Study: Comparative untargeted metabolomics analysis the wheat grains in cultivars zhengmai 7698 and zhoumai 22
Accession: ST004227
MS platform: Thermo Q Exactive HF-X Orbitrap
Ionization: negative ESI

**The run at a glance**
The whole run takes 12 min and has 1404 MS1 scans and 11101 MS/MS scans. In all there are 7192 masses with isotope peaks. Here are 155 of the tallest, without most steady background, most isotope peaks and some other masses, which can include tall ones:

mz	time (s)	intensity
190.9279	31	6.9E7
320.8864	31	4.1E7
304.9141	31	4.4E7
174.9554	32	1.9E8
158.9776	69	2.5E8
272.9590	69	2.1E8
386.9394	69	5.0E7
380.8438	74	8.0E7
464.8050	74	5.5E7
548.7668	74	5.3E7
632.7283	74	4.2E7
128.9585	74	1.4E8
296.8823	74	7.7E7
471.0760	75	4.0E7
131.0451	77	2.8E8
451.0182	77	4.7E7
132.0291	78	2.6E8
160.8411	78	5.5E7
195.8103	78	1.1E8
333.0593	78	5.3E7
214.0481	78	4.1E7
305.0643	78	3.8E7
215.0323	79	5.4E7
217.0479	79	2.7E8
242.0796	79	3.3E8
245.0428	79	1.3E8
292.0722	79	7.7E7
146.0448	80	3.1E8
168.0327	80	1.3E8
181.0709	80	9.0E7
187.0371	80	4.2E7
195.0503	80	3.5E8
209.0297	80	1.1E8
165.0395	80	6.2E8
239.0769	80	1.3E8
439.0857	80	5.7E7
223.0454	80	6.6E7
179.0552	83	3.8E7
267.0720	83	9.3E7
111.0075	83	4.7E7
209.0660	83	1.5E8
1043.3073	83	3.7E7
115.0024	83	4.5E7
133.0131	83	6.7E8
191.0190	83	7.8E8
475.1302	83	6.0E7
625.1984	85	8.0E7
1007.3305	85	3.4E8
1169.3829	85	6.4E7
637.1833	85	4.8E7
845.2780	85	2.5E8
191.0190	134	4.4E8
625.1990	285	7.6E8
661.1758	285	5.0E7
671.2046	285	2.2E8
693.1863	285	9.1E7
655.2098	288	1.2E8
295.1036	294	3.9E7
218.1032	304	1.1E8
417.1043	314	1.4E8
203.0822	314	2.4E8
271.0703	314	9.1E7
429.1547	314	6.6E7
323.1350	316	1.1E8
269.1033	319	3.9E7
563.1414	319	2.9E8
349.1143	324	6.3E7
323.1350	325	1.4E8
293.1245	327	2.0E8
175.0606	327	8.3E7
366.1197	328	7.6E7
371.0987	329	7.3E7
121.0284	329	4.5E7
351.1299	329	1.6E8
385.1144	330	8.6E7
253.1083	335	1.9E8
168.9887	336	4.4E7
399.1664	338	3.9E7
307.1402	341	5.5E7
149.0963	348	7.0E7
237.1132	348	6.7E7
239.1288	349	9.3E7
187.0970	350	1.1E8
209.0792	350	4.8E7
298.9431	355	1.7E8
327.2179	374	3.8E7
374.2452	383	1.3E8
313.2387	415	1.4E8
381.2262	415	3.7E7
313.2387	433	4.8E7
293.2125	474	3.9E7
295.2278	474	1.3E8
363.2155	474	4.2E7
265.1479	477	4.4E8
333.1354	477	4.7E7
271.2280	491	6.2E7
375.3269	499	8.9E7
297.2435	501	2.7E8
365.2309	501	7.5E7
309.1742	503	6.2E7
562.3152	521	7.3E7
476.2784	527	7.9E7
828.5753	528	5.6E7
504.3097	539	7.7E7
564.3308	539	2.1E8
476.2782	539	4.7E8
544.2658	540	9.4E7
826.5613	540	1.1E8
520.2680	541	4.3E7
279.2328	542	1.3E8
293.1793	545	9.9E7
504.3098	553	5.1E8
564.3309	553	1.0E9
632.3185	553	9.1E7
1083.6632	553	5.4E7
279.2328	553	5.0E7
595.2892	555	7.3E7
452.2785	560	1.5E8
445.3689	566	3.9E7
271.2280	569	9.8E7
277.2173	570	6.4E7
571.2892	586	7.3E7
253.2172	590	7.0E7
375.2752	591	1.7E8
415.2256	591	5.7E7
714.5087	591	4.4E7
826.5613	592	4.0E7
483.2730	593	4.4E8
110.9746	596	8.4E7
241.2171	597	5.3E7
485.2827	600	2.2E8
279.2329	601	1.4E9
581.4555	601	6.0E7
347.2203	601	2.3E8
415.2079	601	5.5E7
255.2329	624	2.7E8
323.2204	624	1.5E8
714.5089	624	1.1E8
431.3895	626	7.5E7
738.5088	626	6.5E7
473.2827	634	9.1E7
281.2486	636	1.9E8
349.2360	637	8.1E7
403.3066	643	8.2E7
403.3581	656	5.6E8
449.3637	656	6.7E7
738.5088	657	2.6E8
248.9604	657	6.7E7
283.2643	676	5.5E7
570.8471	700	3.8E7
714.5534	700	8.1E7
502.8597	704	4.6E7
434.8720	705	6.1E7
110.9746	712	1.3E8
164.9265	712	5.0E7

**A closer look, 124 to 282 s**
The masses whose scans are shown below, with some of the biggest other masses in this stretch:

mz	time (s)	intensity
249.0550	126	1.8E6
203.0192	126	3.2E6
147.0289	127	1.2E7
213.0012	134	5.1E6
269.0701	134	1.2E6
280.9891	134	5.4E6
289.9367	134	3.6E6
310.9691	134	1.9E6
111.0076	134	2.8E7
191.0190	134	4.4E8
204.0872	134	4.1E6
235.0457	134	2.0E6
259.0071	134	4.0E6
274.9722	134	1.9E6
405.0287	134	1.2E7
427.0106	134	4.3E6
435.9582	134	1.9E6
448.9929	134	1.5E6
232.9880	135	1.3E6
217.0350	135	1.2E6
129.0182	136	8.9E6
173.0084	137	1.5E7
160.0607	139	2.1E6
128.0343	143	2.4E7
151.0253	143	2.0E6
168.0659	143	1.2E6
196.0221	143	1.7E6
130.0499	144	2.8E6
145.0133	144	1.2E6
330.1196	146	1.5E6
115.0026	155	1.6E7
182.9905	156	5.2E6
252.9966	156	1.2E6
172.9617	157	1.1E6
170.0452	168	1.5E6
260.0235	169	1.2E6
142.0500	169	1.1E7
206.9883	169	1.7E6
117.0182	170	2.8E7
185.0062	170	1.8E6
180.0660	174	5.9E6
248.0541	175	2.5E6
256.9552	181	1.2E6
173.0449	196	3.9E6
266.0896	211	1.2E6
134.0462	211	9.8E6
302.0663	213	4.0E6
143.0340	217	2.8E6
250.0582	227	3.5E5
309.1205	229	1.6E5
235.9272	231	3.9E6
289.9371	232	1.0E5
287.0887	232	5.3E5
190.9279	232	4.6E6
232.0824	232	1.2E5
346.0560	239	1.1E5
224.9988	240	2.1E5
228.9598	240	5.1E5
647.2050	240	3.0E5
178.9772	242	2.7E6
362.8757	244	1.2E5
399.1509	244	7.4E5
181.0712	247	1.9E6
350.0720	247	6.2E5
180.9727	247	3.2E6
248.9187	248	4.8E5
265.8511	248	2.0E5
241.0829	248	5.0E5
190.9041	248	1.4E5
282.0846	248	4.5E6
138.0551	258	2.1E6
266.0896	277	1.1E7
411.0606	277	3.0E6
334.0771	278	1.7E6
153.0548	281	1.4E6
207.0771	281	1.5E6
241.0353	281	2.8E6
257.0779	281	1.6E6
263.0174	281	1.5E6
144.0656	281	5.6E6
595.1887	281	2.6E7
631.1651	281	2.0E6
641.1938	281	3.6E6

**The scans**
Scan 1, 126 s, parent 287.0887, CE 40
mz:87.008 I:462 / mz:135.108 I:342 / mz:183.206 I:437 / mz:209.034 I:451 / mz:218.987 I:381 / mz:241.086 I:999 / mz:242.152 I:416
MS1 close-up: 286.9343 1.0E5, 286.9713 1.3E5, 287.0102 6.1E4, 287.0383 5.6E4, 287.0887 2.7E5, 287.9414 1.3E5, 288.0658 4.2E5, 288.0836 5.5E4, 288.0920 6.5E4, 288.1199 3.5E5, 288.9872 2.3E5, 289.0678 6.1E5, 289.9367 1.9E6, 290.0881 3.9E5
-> Ion formula probably C11H15N2O7-. A better scan would help confirm this. The spectrum may be mixed.

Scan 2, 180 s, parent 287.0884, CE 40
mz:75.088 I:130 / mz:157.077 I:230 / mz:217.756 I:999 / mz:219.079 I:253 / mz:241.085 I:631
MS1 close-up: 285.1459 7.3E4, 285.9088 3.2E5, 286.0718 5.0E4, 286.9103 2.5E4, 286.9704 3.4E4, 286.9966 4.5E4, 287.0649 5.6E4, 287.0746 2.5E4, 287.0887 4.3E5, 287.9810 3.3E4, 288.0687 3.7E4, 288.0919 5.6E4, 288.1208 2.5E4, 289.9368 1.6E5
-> Ion formula probably C11H15N2O7-. A better scan would help confirm this. Some main peaks are unassigned, so the spectrum may be mixed.

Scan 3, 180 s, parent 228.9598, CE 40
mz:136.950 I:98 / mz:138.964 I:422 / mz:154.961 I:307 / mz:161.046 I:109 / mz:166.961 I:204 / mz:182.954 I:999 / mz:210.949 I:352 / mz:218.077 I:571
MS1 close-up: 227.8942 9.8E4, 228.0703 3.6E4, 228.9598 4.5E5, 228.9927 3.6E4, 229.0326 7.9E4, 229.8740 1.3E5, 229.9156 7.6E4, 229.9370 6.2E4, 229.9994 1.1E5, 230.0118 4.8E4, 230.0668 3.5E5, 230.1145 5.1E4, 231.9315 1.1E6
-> Reads as inorganic or metal-containing ion. (p = 0.80)

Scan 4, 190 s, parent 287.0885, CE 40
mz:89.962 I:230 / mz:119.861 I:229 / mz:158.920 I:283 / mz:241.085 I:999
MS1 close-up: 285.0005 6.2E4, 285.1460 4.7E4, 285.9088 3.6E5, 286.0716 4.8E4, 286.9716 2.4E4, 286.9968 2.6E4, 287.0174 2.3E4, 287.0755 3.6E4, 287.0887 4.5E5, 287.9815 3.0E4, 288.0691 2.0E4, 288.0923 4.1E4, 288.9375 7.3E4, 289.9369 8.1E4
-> Ion formula probably C11H15N2O7-. A better scan would help confirm this.

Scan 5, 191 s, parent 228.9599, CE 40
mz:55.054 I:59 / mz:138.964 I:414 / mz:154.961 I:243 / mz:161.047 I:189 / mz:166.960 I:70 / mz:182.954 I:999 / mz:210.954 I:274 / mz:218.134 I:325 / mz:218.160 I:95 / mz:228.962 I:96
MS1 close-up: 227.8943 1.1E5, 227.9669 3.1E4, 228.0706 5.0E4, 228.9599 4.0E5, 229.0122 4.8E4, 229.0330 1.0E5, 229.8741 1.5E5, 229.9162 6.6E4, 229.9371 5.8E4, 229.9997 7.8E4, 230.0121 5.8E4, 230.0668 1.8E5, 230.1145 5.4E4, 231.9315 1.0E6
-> Reads as inorganic or metal-containing ion. (p = 0.80)

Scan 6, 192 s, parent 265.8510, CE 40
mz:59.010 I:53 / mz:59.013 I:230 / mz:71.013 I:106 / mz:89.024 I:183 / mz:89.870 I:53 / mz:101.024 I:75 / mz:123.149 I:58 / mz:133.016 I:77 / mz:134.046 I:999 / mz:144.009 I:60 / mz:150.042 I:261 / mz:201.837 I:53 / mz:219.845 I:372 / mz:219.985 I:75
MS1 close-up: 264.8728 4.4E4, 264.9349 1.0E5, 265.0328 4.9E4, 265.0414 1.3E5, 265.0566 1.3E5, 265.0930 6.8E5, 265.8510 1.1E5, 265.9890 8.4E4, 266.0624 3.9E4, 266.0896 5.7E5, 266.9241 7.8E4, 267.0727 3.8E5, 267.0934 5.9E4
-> Precursor loses CH2O2 to 219.845. The spectrum may be mixed.

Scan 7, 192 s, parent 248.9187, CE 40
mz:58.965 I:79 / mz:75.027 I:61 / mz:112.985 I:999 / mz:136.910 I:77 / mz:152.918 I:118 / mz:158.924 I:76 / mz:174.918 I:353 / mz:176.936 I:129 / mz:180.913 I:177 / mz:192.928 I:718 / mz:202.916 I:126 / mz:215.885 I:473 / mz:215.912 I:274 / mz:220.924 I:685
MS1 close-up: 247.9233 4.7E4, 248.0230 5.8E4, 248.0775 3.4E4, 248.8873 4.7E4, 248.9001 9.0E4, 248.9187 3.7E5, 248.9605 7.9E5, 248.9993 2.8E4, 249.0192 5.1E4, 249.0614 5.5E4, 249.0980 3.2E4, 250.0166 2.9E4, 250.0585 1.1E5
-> Reads as inorganic or metal-containing ion. (p = 0.80) The spectrum may be mixed.

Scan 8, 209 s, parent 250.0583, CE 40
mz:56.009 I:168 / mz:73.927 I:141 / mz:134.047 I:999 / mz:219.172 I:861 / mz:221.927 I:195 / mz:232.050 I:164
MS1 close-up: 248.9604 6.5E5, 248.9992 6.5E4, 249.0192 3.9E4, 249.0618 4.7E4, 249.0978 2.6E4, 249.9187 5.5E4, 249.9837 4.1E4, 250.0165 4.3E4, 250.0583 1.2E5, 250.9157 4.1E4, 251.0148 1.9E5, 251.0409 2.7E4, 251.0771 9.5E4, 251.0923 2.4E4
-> Ion formula probably C9H8N5O4-. A better scan would help confirm this. The spectrum may be mixed.

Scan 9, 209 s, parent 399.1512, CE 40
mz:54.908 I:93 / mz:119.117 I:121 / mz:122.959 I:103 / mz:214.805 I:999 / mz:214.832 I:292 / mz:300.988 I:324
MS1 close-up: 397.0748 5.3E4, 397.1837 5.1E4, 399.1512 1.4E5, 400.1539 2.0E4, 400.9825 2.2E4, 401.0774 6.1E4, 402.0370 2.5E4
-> Ion formula C15H27O12-; adduct and structure open. A better scan would help confirm this. Some main peaks are unassigned, so the spectrum may be mixed.

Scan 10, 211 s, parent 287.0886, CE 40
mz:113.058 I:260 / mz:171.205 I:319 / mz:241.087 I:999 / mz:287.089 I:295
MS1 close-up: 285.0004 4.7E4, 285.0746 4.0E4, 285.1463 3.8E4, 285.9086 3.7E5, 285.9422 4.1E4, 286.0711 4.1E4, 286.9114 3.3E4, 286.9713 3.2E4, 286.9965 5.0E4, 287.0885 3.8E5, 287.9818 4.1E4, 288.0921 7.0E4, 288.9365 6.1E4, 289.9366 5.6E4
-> Ion formula C11H15N2O7-; adduct and structure open. A better scan would help confirm this.

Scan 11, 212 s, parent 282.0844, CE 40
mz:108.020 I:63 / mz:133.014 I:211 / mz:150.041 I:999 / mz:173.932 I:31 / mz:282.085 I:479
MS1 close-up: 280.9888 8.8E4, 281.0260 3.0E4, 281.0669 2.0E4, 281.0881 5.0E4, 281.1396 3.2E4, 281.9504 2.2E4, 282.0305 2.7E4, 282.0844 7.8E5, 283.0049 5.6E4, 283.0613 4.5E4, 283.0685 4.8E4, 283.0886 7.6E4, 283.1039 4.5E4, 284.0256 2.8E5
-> Tentatively Guanosine, Nc1nc2c(ncn2C2OC(CO)C(O)C2O)c(=O)[nH]1 (C10H13N5O5, [M-H]-). (p = 0.64).
Chance of each structure for C10H13N5O5 [M-H]-: Guanosine, Nc1nc2c(ncn2C2OC(CO)C(O)C2O)c(=O)[nH]1 0.64; Crotonoside, Nc1nc(O)nc2c1ncn2C1OC(CO)C(O)C1O 0.06; none of these 0.30
Fragment ions: 108.020: C4H2N3O-; 150.041: C5H4N5O-; 282.085: precursor

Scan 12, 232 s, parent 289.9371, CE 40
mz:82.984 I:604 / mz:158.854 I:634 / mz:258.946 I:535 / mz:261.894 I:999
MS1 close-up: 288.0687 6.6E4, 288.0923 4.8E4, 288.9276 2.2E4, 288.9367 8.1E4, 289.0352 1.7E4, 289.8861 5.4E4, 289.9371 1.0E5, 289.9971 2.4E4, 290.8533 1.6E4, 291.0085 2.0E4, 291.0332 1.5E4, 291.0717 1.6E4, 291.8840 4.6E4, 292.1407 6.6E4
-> Reads as inorganic or metal-containing ion. (p = 0.65)

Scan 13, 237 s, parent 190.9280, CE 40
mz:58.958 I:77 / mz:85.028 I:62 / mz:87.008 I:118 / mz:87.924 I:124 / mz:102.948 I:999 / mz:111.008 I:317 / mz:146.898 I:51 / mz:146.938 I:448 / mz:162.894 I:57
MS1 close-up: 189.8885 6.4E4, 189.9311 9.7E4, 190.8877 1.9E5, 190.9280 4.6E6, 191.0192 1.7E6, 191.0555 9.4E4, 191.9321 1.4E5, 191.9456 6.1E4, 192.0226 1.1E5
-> Reads as inorganic or metal-containing ion. (p = 0.80)

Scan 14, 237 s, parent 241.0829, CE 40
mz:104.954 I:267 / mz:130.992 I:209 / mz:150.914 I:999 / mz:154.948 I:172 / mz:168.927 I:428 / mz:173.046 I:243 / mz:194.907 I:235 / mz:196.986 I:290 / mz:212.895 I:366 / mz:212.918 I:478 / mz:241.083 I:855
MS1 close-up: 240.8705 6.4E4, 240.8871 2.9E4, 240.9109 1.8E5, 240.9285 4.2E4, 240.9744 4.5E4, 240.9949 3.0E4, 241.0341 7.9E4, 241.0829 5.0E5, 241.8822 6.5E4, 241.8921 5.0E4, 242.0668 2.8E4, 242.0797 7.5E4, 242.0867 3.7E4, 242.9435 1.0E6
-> Reads as inorganic or metal-containing ion. (p = 0.80) The spectrum may be mixed.

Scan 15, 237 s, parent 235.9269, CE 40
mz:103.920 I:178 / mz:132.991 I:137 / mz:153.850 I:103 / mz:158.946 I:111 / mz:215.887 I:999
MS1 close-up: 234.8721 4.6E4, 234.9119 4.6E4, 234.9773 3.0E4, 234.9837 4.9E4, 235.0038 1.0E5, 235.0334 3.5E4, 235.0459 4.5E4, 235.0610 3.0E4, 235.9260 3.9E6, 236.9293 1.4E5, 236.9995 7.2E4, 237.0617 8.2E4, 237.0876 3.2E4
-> Reads as inorganic or metal-containing ion. (p = 0.65)

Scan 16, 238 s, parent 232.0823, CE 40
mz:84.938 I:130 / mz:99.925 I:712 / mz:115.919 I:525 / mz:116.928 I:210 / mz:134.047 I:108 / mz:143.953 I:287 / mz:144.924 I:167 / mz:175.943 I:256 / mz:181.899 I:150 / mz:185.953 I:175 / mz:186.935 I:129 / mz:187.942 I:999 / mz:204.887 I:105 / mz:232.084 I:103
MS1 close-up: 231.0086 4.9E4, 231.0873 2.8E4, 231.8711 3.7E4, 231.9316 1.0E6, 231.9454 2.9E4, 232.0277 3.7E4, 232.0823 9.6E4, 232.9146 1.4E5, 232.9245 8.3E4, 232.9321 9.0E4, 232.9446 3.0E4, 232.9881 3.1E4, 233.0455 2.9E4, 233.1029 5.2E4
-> Reads as inorganic or metal-containing ion. (p = 0.80) The spectrum may be mixed.

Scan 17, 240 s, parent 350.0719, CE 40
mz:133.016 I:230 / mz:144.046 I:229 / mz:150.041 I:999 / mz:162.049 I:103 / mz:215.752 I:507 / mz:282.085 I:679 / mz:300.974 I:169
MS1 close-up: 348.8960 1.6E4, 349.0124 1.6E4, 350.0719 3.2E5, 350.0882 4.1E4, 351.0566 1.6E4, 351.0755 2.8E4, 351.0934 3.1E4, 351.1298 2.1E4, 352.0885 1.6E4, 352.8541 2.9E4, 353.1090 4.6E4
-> This mass peaks at the same time as that of scan 11, and the two masses fit one molecule, C10H13N5O5, as [M-H]- there and [M-H+HCOONa]- here. So this ion is probably C11H13N5NaO7-.

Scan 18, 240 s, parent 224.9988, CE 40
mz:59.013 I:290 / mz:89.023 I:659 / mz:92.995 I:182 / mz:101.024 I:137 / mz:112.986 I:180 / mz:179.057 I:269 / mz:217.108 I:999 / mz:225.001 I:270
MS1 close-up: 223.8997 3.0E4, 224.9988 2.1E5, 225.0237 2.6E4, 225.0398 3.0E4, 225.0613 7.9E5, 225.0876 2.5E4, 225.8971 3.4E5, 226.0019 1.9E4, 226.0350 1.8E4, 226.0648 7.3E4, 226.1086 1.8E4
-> Unassigned. The spectrum may be mixed.

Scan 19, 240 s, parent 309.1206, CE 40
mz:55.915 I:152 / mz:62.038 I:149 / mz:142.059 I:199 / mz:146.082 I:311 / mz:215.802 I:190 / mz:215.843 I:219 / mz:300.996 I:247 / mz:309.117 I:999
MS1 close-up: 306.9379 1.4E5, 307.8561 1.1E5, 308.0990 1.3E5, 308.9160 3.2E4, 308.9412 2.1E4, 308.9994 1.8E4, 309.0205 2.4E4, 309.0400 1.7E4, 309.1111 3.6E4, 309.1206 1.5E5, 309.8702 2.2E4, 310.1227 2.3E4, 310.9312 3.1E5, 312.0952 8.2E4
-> Ion formula probably C12H21O9-. A better scan would help confirm this. Some main peaks are unassigned, so the spectrum may be mixed. The spectrum may be mixed.

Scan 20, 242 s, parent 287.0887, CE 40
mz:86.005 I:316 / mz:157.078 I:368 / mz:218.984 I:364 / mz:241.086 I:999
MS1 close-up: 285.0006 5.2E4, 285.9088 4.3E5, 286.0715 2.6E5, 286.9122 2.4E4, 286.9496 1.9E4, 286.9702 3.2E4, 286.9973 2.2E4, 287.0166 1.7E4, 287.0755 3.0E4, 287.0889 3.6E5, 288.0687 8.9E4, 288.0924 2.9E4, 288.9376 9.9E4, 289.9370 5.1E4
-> Ion formula probably C11H15N2O7-. A better scan would help confirm this.

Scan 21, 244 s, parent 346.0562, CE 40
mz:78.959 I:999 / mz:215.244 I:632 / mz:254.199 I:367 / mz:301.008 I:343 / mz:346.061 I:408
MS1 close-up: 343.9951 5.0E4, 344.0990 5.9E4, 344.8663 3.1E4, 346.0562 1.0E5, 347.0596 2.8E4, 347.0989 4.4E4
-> Ion formula probably C10H13N5O7P-. (p = 0.57).
Chance of each structure for C10H14N5O7P [M-H]-: 2'-Deoxyguanosine 5'-monophosphate, Nc1nc(O)c2ncn(C3CC(O)C(COP(=O)(O)O)O3)c2n1 0.26; 2'-Adenylic acid, Nc1ncnc2c1ncn2C1OC(CO)C(O)C1OP(=O)(O)O 0.06; Zidovudine monophosphate, Cc1cn(C2CC(N=[N+]=[N-])C(COP(=O)(O)O)O2)c(=O)nc1O 0.04; none of these 0.64
Fragment ions: 78.959: O3P-; 301.008: C9H8N3O7P-•

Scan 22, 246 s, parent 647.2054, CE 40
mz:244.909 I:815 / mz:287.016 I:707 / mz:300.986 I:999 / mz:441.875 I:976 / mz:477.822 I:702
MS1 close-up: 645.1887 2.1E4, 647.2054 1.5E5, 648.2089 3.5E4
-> Ion formula probably C24H39O20-. Some main peaks are unassigned, so the spectrum may be mixed.

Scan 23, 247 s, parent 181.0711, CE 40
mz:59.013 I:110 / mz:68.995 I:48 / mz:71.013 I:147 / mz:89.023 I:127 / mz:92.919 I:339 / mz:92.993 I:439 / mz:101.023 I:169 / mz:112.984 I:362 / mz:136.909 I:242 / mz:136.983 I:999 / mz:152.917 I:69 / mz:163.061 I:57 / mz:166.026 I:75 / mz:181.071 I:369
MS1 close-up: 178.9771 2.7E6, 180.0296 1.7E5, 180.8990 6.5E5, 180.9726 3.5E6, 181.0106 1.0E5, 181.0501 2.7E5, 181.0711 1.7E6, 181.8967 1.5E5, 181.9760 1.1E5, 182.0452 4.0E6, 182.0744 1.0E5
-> Ion formula C6H13O6-; adduct and structure open. A better scan would help confirm this. Some main peaks are unassigned, so the spectrum may be mixed. The spectrum may be mixed.

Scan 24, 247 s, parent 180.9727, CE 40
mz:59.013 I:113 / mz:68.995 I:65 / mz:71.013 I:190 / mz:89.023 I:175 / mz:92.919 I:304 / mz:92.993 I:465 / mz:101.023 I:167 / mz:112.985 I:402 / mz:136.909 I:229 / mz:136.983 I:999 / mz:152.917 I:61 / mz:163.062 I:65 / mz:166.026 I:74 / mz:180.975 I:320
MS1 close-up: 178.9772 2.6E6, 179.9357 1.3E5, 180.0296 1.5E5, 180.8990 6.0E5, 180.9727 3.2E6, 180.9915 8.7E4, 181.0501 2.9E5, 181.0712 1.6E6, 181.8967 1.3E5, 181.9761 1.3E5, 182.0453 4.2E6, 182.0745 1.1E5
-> Reads as inorganic or metal-containing ion. (p = 0.80)

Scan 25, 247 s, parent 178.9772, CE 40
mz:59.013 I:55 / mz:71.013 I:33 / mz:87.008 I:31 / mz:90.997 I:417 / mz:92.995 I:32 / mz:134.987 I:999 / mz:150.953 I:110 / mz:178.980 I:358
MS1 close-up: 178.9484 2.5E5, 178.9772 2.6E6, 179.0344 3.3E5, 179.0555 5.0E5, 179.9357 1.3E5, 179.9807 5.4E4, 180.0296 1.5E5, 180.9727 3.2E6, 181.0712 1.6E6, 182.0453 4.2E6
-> Precursor loses CO2 to 134.987.

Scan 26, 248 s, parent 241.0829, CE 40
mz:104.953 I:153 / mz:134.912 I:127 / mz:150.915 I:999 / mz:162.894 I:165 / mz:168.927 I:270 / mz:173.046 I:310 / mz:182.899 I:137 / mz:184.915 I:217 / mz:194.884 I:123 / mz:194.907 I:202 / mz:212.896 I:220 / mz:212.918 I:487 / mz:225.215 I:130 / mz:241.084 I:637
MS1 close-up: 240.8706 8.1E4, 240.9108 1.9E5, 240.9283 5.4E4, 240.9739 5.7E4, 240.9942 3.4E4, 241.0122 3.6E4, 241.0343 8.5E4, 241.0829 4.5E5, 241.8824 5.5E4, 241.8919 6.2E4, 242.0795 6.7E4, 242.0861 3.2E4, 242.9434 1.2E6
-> Reads as inorganic or metal-containing ion. (p = 0.80) The spectrum may be mixed.

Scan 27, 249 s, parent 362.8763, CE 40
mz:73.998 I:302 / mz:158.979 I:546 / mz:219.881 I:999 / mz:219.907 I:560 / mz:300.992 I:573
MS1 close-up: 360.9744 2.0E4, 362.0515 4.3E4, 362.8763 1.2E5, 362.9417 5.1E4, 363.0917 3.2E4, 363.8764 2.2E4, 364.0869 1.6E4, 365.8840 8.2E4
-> Reads as inorganic or metal-containing ion. (p = 0.65)

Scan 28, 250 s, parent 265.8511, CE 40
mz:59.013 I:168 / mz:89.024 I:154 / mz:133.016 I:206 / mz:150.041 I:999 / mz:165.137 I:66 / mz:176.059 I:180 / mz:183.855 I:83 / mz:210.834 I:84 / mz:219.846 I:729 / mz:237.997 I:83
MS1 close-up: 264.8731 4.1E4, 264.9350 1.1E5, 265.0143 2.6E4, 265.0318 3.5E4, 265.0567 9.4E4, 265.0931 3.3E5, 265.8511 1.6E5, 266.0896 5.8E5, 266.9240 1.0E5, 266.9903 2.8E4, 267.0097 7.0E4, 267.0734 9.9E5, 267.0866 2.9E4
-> No annotation. The spectrum may be mixed.

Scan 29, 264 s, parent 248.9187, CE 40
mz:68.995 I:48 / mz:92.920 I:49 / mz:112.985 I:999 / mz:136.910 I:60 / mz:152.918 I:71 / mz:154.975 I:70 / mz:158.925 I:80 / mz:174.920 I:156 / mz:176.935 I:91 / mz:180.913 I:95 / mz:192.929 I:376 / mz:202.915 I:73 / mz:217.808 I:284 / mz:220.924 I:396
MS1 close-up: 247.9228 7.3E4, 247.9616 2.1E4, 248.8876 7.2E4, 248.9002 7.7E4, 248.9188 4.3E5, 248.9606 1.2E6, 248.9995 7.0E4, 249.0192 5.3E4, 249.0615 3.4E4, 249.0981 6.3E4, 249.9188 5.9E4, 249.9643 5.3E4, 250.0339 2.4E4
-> Reads as inorganic or metal-containing ion. (p = 0.80) The spectrum may be mixed.

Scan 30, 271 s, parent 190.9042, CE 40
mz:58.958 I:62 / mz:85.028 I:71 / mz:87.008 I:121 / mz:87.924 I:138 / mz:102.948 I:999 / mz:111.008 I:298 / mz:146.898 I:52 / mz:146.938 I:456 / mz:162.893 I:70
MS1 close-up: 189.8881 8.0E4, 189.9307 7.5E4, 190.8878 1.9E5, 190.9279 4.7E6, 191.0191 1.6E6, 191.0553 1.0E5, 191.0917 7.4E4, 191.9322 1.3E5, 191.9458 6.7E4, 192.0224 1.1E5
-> Reads as inorganic or metal-containing ion. (p = 0.80) The spectrum may be mixed.

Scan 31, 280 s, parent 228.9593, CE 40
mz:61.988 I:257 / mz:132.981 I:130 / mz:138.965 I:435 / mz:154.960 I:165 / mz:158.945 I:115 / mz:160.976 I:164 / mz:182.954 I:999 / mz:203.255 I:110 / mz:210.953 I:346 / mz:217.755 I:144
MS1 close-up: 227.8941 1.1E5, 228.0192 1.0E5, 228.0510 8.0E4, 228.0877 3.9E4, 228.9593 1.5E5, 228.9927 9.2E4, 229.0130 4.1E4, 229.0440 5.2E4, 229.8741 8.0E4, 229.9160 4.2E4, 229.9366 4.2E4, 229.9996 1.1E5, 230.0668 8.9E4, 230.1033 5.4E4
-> Reads as inorganic or metal-containing ion. (p = 0.80) The spectrum may be mixed.

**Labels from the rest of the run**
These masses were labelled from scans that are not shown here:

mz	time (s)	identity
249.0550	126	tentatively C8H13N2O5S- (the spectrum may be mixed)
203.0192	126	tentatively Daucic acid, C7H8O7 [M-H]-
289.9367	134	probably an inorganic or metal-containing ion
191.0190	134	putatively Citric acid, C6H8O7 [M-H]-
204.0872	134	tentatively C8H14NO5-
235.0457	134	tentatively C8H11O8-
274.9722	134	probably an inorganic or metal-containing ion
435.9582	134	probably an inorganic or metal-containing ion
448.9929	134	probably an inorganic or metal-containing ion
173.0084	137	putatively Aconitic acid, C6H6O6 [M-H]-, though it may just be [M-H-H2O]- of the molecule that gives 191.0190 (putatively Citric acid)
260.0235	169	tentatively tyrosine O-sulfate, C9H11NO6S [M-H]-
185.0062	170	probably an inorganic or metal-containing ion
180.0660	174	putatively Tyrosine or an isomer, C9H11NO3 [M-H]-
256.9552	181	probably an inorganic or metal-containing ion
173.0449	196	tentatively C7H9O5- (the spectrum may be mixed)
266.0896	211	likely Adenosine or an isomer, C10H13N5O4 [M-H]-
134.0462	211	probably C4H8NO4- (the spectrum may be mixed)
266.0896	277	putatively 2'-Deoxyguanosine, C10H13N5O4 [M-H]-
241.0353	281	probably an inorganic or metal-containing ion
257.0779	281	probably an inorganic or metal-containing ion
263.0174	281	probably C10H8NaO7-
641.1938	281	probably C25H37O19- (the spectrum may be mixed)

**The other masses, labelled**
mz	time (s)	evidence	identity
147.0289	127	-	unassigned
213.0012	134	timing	probably [M+Na-2H]- of the molecule that gives 191.0190 (putatively Citric acid)
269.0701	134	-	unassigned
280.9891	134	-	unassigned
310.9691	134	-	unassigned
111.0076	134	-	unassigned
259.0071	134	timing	probably [M-H+HCOONa]- of the molecule that gives 191.0190 (putatively Citric acid)
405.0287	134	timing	probably [2M+Na-2H]- of the molecule that gives 191.0190 (putatively Citric acid)
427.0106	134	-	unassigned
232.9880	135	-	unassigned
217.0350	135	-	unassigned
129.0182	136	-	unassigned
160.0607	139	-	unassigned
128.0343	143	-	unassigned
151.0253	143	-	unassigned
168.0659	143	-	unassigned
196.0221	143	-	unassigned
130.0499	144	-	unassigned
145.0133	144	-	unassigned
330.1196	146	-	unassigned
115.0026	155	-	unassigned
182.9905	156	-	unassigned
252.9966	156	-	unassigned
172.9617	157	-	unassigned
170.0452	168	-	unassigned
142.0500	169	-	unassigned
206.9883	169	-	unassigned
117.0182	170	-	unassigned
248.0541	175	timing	probably [M-H+HCOONa]- of the molecule that gives 180.0660 (putatively Tyrosine or an isomer)
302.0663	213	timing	probably [M+Cl]- of the molecule that gives 266.0896 (likely Adenosine or an isomer)
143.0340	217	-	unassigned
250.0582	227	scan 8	tentatively C9H8N5O4- (the spectrum may be mixed)
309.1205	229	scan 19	tentatively C12H21O9- (the spectrum may be mixed)
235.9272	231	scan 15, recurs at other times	probably an inorganic or metal-containing ion (perhaps background, or a peak's tail)
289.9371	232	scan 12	probably an inorganic or metal-containing ion
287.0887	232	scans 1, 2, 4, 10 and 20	tentatively C11H15N2O7- (the spectrum may be mixed)
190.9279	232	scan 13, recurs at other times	probably an inorganic or metal-containing ion (perhaps background, or a peak's tail)
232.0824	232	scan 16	probably an inorganic or metal-containing ion
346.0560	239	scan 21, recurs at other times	tentatively C10H13N5O7P- (perhaps background, or a peak's tail)
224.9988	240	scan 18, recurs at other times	unassigned (perhaps background, or a peak's tail)
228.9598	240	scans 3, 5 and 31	probably an inorganic or metal-containing ion
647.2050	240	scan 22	tentatively C24H39O20- (the spectrum may be mixed)
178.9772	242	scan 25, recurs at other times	unassigned (perhaps background, or a peak's tail)
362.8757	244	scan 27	probably an inorganic or metal-containing ion
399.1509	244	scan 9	probably C15H27O12- (the spectrum may be mixed)
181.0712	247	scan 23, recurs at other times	probably C6H13O6- (the spectrum may be mixed) (perhaps background, or a peak's tail)
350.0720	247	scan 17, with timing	probably [M-H+HCOONa]- of the molecule that gives 282.0846 (tentatively Guanosine)
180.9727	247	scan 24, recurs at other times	probably an inorganic or metal-containing ion (perhaps background, or a peak's tail)
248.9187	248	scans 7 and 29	probably an inorganic or metal-containing ion
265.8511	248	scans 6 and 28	unassigned
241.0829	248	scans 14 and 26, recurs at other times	probably an inorganic or metal-containing ion (perhaps background, or a peak's tail)
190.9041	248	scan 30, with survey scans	probably an isotope peak of 188.9071
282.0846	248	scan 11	tentatively Guanosine, C10H13N5O5 [M-H]-
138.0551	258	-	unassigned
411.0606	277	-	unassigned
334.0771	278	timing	probably [M-H+HCOONa]- of the molecule that gives 266.0896 (putatively 2'-Deoxyguanosine)
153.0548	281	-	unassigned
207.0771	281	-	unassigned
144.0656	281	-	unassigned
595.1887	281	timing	probably [M-H]- of the molecule that gives 641.1938 (C24H36O17)
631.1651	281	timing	probably [M+Cl]- of the molecule that gives 641.1938 (C24H36O17)

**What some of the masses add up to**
- At 134 s, 4 masses probably come from one molecule, putatively Citric acid (C6H8O7): 191.0190 [M-H]-, 213.0012 [M+Na-2H]-, 259.0071 [M-H+HCOONa]- and 405.0287 [2M+Na-2H]-.
- At 174 s, 2 masses probably come from one molecule, putatively Tyrosine or an isomer (C9H11NO3): 180.0660 [M-H]- and 248.0541 [M-H+HCOONa]-.
- At 211 s, 2 masses probably come from one molecule, likely Adenosine or an isomer (C10H13N5O4): 266.0896 [M-H]- and 302.0663 [M+Cl]-.
- At 248 s, 2 masses probably come from one molecule, tentatively Guanosine (C10H13N5O5): 282.0846 [M-H]- and 350.0720 [M-H+HCOONa]-.
- At 277 s, 2 masses probably come from one molecule, putatively 2'-Deoxyguanosine (C10H13N5O4): 266.0896 [M-H]- and 334.0771 [M-H+HCOONa]-.
- At 281 s, 3 masses probably come from one molecule, C24H36O17: 641.1938 [M+HCOO]-, 595.1887 [M-H]- and 631.1651 [M+Cl]-.